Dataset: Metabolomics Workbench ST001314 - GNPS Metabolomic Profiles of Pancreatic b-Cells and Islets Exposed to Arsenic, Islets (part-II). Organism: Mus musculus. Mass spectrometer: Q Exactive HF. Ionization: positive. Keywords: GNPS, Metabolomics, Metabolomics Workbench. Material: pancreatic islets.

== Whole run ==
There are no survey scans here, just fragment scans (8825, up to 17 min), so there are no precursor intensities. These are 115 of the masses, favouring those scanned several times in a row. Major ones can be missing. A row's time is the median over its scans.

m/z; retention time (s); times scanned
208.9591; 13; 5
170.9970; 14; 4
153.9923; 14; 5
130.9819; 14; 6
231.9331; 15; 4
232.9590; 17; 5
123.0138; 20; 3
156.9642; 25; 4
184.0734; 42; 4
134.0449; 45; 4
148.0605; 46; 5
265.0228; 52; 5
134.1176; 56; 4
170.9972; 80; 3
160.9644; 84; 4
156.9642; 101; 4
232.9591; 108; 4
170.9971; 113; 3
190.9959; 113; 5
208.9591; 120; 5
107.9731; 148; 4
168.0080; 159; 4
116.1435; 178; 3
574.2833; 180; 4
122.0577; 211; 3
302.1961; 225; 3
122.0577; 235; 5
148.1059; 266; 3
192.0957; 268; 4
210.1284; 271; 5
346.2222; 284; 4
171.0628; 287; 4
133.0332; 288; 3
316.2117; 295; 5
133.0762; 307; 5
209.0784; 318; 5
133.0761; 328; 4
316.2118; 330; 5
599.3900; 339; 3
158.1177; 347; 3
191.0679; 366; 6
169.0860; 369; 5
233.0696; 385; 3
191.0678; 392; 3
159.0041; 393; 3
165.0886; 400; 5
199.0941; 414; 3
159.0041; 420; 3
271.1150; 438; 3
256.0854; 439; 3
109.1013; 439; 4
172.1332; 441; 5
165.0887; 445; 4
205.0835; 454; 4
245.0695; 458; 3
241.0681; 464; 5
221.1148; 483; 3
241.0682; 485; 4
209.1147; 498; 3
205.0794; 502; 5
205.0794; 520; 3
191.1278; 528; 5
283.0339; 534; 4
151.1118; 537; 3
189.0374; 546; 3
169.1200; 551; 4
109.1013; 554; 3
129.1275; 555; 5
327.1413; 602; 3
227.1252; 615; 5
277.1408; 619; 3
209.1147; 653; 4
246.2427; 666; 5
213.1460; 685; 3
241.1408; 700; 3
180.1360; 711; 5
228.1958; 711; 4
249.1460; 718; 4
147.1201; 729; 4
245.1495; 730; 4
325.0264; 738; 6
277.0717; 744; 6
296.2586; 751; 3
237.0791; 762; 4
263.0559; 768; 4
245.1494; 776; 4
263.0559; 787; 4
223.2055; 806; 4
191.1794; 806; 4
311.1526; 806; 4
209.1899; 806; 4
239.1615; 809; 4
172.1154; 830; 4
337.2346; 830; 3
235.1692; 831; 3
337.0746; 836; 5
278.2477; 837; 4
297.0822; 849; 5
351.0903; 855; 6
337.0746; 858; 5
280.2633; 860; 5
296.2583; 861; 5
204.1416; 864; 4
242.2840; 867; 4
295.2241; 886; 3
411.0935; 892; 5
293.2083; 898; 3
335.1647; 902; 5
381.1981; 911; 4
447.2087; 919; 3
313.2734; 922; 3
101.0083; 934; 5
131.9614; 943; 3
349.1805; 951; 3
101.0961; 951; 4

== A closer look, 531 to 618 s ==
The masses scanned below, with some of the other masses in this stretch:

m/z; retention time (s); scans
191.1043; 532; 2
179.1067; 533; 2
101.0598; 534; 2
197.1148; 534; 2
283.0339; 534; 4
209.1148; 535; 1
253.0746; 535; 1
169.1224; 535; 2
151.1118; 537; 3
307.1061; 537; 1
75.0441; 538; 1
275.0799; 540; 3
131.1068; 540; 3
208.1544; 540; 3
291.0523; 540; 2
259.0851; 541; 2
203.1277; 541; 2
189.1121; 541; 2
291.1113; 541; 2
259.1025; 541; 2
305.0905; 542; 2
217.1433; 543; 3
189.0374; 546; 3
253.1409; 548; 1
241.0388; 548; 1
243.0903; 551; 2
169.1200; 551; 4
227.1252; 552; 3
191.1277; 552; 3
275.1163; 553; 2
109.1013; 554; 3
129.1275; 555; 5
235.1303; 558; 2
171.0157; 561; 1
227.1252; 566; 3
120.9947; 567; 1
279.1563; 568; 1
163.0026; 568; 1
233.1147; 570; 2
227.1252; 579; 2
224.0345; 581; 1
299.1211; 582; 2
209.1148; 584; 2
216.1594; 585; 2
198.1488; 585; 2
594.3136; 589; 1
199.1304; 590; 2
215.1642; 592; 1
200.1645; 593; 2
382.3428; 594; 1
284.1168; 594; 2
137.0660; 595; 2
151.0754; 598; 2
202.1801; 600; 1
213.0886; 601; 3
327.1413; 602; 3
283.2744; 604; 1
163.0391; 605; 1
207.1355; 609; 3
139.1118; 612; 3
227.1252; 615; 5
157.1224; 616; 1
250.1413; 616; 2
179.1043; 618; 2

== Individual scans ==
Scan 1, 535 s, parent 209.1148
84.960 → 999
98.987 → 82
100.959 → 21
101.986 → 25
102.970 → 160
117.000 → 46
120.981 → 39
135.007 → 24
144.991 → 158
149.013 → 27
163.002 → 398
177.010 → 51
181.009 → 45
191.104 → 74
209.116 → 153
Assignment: Ion formula probably C10H18NaO3+. This spectrum alone may not be enough to confirm it. Some main peaks are unassigned, so the spectrum may be mixed.

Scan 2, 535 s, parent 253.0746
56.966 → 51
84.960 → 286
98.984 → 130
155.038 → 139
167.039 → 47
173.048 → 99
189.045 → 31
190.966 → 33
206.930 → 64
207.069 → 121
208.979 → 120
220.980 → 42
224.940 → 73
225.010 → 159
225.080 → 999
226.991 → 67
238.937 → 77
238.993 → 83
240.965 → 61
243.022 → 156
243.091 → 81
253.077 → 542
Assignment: Reads as calcium adduct ion (CaC8H20NO3Cl+). Estimated probability 0.52.

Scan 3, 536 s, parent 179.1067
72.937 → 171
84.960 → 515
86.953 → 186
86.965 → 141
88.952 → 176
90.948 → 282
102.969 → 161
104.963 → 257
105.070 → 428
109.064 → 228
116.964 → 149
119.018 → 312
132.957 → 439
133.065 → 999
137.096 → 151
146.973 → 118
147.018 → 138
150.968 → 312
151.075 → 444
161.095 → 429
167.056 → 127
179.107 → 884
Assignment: Likely formula C11H14O2 ([M+H]+, ion C11H15O2+).

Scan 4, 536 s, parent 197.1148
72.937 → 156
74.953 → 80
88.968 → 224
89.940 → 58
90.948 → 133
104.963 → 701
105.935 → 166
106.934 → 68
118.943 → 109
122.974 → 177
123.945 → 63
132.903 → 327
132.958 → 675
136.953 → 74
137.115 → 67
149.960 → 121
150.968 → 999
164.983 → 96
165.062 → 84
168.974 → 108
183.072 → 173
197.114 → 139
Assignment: Reads as inorganic or metal-containing ion. Estimated probability 0.80.

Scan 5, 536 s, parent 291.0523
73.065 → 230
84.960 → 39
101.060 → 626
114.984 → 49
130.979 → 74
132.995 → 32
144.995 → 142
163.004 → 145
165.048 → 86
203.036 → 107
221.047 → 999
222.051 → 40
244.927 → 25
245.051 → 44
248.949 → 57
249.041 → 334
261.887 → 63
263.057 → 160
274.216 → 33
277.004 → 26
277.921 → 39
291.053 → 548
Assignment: Losses from the precursor: CO to 263.057, C2H2O to 249.041, C6H10O4 to 144.995. Formula candidates: C5H16N4O6PS+ 0.23.

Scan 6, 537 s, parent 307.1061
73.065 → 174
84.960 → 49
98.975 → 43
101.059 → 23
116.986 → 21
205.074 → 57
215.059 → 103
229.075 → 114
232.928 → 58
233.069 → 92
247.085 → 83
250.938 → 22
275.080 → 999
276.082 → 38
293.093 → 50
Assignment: Losses from the precursor: CH4O to 275.080.

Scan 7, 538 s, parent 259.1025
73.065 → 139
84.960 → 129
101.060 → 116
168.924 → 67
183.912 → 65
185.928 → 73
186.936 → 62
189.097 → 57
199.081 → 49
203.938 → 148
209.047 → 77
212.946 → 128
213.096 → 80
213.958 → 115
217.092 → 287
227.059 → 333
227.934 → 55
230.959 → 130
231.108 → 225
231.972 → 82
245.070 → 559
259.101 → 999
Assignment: Losses from the precursor: CO to 231.108, C2H2O to 217.092.

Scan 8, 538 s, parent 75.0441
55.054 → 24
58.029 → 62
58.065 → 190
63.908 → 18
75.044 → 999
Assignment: Likely formula C3H6O2 ([M+H]+, ion C3H7O2+).

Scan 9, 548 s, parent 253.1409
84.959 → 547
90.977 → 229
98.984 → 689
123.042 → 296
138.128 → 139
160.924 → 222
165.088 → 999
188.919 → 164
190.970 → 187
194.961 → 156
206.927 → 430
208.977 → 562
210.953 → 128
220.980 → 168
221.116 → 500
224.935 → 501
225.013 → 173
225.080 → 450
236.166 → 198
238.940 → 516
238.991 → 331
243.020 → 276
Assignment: Unassigned.

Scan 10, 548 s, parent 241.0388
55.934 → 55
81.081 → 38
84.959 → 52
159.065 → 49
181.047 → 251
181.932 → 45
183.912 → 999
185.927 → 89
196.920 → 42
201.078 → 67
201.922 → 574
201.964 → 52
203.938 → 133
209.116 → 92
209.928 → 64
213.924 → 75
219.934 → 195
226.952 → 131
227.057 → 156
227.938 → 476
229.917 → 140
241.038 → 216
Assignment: Reads as inorganic or metal-containing ion. Estimated probability 0.65.

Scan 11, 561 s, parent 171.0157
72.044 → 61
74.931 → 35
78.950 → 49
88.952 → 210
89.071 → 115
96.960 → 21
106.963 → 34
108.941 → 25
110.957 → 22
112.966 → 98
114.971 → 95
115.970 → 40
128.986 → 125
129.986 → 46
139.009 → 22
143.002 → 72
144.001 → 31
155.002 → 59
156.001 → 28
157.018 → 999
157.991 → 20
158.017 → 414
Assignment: Not annotated.

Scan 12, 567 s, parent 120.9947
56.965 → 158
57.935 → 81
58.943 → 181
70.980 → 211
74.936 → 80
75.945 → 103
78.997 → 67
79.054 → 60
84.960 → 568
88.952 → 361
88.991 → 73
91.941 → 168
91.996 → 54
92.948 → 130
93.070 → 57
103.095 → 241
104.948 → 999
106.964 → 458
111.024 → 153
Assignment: Reads as inorganic or metal-containing ion. Estimated probability 0.80.

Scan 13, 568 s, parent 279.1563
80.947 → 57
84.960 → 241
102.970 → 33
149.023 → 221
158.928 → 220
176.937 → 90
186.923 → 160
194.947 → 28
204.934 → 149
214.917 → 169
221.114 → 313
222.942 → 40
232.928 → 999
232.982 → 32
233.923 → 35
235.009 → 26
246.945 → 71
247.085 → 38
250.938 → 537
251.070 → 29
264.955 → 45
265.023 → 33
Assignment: Reads as inorganic or metal-containing ion. Estimated probability 0.80.

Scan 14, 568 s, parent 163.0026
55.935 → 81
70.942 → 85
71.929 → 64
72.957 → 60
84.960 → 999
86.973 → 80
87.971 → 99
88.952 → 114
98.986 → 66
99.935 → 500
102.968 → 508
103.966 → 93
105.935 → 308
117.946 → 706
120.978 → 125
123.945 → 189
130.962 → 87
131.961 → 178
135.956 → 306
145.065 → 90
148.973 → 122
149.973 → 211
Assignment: Reads as inorganic or metal-containing ion. Estimated probability 0.80.

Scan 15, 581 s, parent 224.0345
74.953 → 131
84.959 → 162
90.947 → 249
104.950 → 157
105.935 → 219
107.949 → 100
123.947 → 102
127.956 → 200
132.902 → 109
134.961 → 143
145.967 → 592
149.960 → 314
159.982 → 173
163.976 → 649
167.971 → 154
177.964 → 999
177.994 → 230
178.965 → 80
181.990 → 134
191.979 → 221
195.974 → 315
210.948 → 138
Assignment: Reads as inorganic or metal-containing ion. Estimated probability 0.80.

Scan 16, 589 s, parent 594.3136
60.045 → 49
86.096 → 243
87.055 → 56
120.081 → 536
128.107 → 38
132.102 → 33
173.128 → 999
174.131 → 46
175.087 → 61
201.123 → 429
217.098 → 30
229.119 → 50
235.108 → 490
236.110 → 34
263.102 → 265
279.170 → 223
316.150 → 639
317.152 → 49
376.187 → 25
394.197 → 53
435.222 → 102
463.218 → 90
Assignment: Likely formula C28H43N5O9 ([M+H]+, ion C28H44N5O9+). Estimated probability 1.00.
Assigned peaks: 60.045 = C2H6NO+; 86.096 = C5H12N+; 87.055 = C3H7N2O+; 120.081 = C8H10N+; 173.128 = C8H17N2O2+; 175.087 = C10H11N2O+; 201.123 = C9H17N2O3+; 235.108 = C12H15N2O3+; 263.102 = C13H15N2O4+; 279.170 = C15H23N2O3+; 316.150 = C13H22N3O6+; 394.197 = C19H28N3O6+; 435.222 = C18H33N3O9+•; 463.218 = C22H31N4O7+

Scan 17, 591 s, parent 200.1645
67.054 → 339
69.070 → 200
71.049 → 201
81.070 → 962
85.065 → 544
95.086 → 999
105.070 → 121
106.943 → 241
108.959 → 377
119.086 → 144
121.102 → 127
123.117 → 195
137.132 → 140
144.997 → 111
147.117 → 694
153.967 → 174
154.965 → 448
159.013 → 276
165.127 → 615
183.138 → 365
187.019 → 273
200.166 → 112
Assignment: Ion formula probably C11H22NO2+. Estimated probability 0.52.
Assigned peaks: 67.054 = C5H7+; 69.070 = C5H9+; 71.049 = C4H7O+; 81.070 = C6H9+; 85.065 = C5H9O+; 95.086 = C7H11+; 105.070 = C8H9+; 119.086 = C9H11+; 121.102 = C9H13+; 123.117 = C9H15+ (loss of C2H7NO2); 137.132 = C10H17+ (loss of CH5NO2); 147.117 = C11H15+ (loss of 2 H2O + NH3); 165.127 = C11H17O+ (loss of H2O + NH3); 183.138 = C11H19O2+ (loss of NH3); 200.166 = precursor

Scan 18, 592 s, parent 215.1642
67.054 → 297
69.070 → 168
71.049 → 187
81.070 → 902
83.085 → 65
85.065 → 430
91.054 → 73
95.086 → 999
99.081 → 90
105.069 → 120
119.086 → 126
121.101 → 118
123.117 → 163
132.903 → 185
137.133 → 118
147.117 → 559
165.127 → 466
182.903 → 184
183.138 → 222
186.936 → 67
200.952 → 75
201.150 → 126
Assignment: Likely formula C12H22O3 ([M+H]+, ion C12H23O3+). Estimated probability 0.98.
Assigned peaks: 67.054 = C5H7+; 69.070 = C5H9+; 71.049 = C4H7O+; 81.070 = C6H9+; 83.085 = C6H11+; 85.065 = C5H9O+; 91.054 = C7H7+; 95.086 = C7H11+; 99.081 = C6H11O+; 105.069 = C8H9+; 119.086 = C9H11+; 121.101 = C9H13+; 123.117 = C9H15+ (loss of C3H8O3); 137.133 = C10H17+ (loss of C2H6O3); 147.117 = C11H15+; 165.127 = C11H17O+; 183.138 = C11H19O2+ (loss of CH4O)

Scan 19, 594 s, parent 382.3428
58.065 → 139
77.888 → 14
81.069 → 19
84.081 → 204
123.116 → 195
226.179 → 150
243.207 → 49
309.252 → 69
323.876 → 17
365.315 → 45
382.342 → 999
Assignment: Likely formula C22H43N3O2 ([M+H]+, ion C22H44N3O2+). Estimated probability 0.99. Likely class: Fatty Acyls.
Assigned peaks: 58.065 = C3H8N+; 81.069 = C6H9+; 84.081 = C5H10N+; 123.116 = C9H15+; 226.179 = C13H24NO2+; 243.207 = C13H27N2O2+; 382.342 = precursor

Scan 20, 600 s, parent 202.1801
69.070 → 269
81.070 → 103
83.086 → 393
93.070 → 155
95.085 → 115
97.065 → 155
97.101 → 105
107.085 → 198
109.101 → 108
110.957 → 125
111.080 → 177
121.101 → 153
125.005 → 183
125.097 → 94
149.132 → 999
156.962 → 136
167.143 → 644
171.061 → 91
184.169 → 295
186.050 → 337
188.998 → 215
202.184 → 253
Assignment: Composition C11H24NO2+; not identified further. Estimated probability 1.00.
Assigned peaks: 69.070 = C5H9+; 81.070 = C6H9+; 83.086 = C6H11+; 93.070 = C7H9+; 95.085 = C7H11+; 97.065 = C6H9O+; 97.101 = C7H13+; 107.085 = C8H11+; 109.101 = C8H13+; 111.080 = C7H11O+; 121.101 = C9H13+; 125.097 = C8H13O+; 149.132 = C11H17+ (loss of 2 H2O + NH3); 167.143 = C11H19O+ (loss of H2O + NH3); 184.169 = C11H22NO+ (loss of H2O)

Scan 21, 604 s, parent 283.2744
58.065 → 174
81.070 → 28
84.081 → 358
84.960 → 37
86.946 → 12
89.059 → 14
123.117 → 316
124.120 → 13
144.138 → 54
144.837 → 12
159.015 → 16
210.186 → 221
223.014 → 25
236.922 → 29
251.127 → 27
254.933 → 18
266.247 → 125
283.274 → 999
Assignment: Likely formula C17H34N2O ([M+H]+, ion C17H35N2O+). Estimated probability 0.94.
Assigned peaks: 58.065 = C3H8N+; 81.070 = C6H9+; 84.081 = C5H10N+; 123.117 = C9H15+; 144.138 = C8H18NO+; 210.186 = C13H24NO+ (loss of C4H11N); 266.247 = C17H32NO+ (loss of NH3); 283.274 = precursor

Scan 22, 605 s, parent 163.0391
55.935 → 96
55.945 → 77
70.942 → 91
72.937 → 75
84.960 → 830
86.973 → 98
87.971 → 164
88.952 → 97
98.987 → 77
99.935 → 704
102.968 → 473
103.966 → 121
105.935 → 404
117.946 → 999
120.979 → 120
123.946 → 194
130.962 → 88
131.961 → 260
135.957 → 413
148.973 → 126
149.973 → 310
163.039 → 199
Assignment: Reads as inorganic or metal-containing ion. Estimated probability 0.80.

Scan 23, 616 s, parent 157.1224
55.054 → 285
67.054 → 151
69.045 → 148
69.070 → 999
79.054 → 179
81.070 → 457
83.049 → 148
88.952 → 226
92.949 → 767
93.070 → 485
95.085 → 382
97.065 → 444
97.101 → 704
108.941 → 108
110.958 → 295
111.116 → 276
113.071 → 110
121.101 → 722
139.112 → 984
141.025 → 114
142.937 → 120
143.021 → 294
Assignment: Likely formula C9H16O2 ([M+H]+, ion C9H17O2+). Estimated probability 0.94.
Assigned peaks: 55.054 = C4H7+; 67.054 = C5H7+ (loss of C4H10O2); 69.070 = C5H9+ (loss of C4H8O2); 79.054 = C6H7+; 81.070 = C6H9+ (loss of C3H8O2); 83.049 = C5H7O+ (loss of C4H10O); 93.070 = C7H9+; 95.085 = C7H11+ (loss of C2H6O2); 97.065 = C6H9O+ (loss of C3H8O); 97.101 = C7H13+ (loss of C2H4O2); 111.116 = C8H15+ (loss of CH2O2); 121.101 = C9H13+ (loss of 2 H2O); 139.112 = C9H15O+ (loss of H2O)
Chance of each structure for C9H16O2 [M+H]+: Delta-nonalactone, CCCCC1CCCC(=O)O1 19%; -Nonanolactone, CCCCCC1CCC(=O)O1 5%; 8-ethyloxocan-2-one, CCC1CCCCCC(=O)O1 5%; 3-Methyl-4-octanolide, CCCCC1OC(=O)CC1C 3%; other 68%

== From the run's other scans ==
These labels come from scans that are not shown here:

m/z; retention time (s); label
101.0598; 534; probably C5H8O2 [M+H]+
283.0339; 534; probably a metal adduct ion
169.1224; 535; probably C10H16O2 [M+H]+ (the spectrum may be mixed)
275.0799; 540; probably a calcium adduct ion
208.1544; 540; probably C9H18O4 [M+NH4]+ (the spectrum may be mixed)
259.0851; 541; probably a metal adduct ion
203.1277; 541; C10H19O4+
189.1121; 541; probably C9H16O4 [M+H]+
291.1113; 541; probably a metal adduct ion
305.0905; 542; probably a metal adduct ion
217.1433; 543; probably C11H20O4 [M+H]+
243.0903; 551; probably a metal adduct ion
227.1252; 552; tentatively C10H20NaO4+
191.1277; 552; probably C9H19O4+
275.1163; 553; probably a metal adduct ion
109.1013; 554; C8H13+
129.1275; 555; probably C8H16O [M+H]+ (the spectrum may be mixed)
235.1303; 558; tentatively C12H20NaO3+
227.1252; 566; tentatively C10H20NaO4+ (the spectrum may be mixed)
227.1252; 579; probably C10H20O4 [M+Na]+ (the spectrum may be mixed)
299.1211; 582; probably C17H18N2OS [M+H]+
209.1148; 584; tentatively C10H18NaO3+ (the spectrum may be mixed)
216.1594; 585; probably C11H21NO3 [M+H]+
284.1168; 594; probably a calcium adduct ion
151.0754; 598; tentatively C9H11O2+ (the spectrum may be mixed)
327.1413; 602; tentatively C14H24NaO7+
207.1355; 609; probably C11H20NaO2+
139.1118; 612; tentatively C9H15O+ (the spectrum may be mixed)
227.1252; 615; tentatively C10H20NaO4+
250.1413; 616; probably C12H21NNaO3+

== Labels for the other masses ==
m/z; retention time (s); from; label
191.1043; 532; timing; probably [M+Na]+ of the molecule that gives 169.1224 (C10H16O2)
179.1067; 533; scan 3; probably C11H14O2 [M+H]+
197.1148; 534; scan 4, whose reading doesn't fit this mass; unknown
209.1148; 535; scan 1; tentatively C10H18NaO3+ (the spectrum may be mixed)
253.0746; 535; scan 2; probably a calcium adduct ion
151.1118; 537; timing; probably [M+H-H2O]+ of the molecule that gives 169.1224 (C10H16O2)
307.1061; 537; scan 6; unknown
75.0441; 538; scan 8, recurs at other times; probably C3H6O2 [M+H]+ (perhaps background, or a peak's tail)
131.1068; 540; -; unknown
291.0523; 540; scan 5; unknown
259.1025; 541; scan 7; unknown
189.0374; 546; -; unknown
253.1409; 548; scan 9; unknown
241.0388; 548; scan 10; probably an inorganic or metal-containing ion
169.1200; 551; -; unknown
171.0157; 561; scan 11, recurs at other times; unknown (perhaps background, or a peak's tail)
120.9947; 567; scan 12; probably an inorganic or metal-containing ion
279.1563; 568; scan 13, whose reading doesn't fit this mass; unknown
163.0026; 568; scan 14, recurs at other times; probably an inorganic or metal-containing ion (perhaps background, or a peak's tail)
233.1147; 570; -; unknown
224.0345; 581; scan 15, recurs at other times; probably an inorganic or metal-containing ion (perhaps background, or a peak's tail)
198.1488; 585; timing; probably [M+H-H2O]+ of the molecule that gives 216.1594 (C11H21NO3)
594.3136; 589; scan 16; probably C28H43N5O9 [M+H]+
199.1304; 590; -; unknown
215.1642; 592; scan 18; probably C12H22O3 [M+H]+
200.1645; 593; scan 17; tentatively C11H22NO2+
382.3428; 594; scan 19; probably C22H43N3O2 [M+H]+
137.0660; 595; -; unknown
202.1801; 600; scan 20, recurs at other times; C11H24NO2+ (perhaps background, or a peak's tail)
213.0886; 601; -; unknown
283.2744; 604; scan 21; probably C17H34N2O [M+H]+
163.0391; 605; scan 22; probably an inorganic or metal-containing ion
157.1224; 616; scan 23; probably C9H16O2 [M+H]+
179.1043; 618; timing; probably [M+Na]+ of the molecule that gives 157.1224 (C9H16O2)

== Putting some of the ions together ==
- At 535 s, 3 masses probably come from one molecule, C10H16O2: 169.1224 [M+H]+, 191.1043 [M+Na]+ and 151.1118 [M+H-H2O]+.
- At 585 s, 2 masses probably come from one molecule, C11H21NO3: 216.1594 [M+H]+ and 198.1488 [M+H-H2O]+.
- At 616 s, 2 masses probably come from one molecule, C9H16O2: 157.1224 [M+H]+ and 179.1043 [M+Na]+.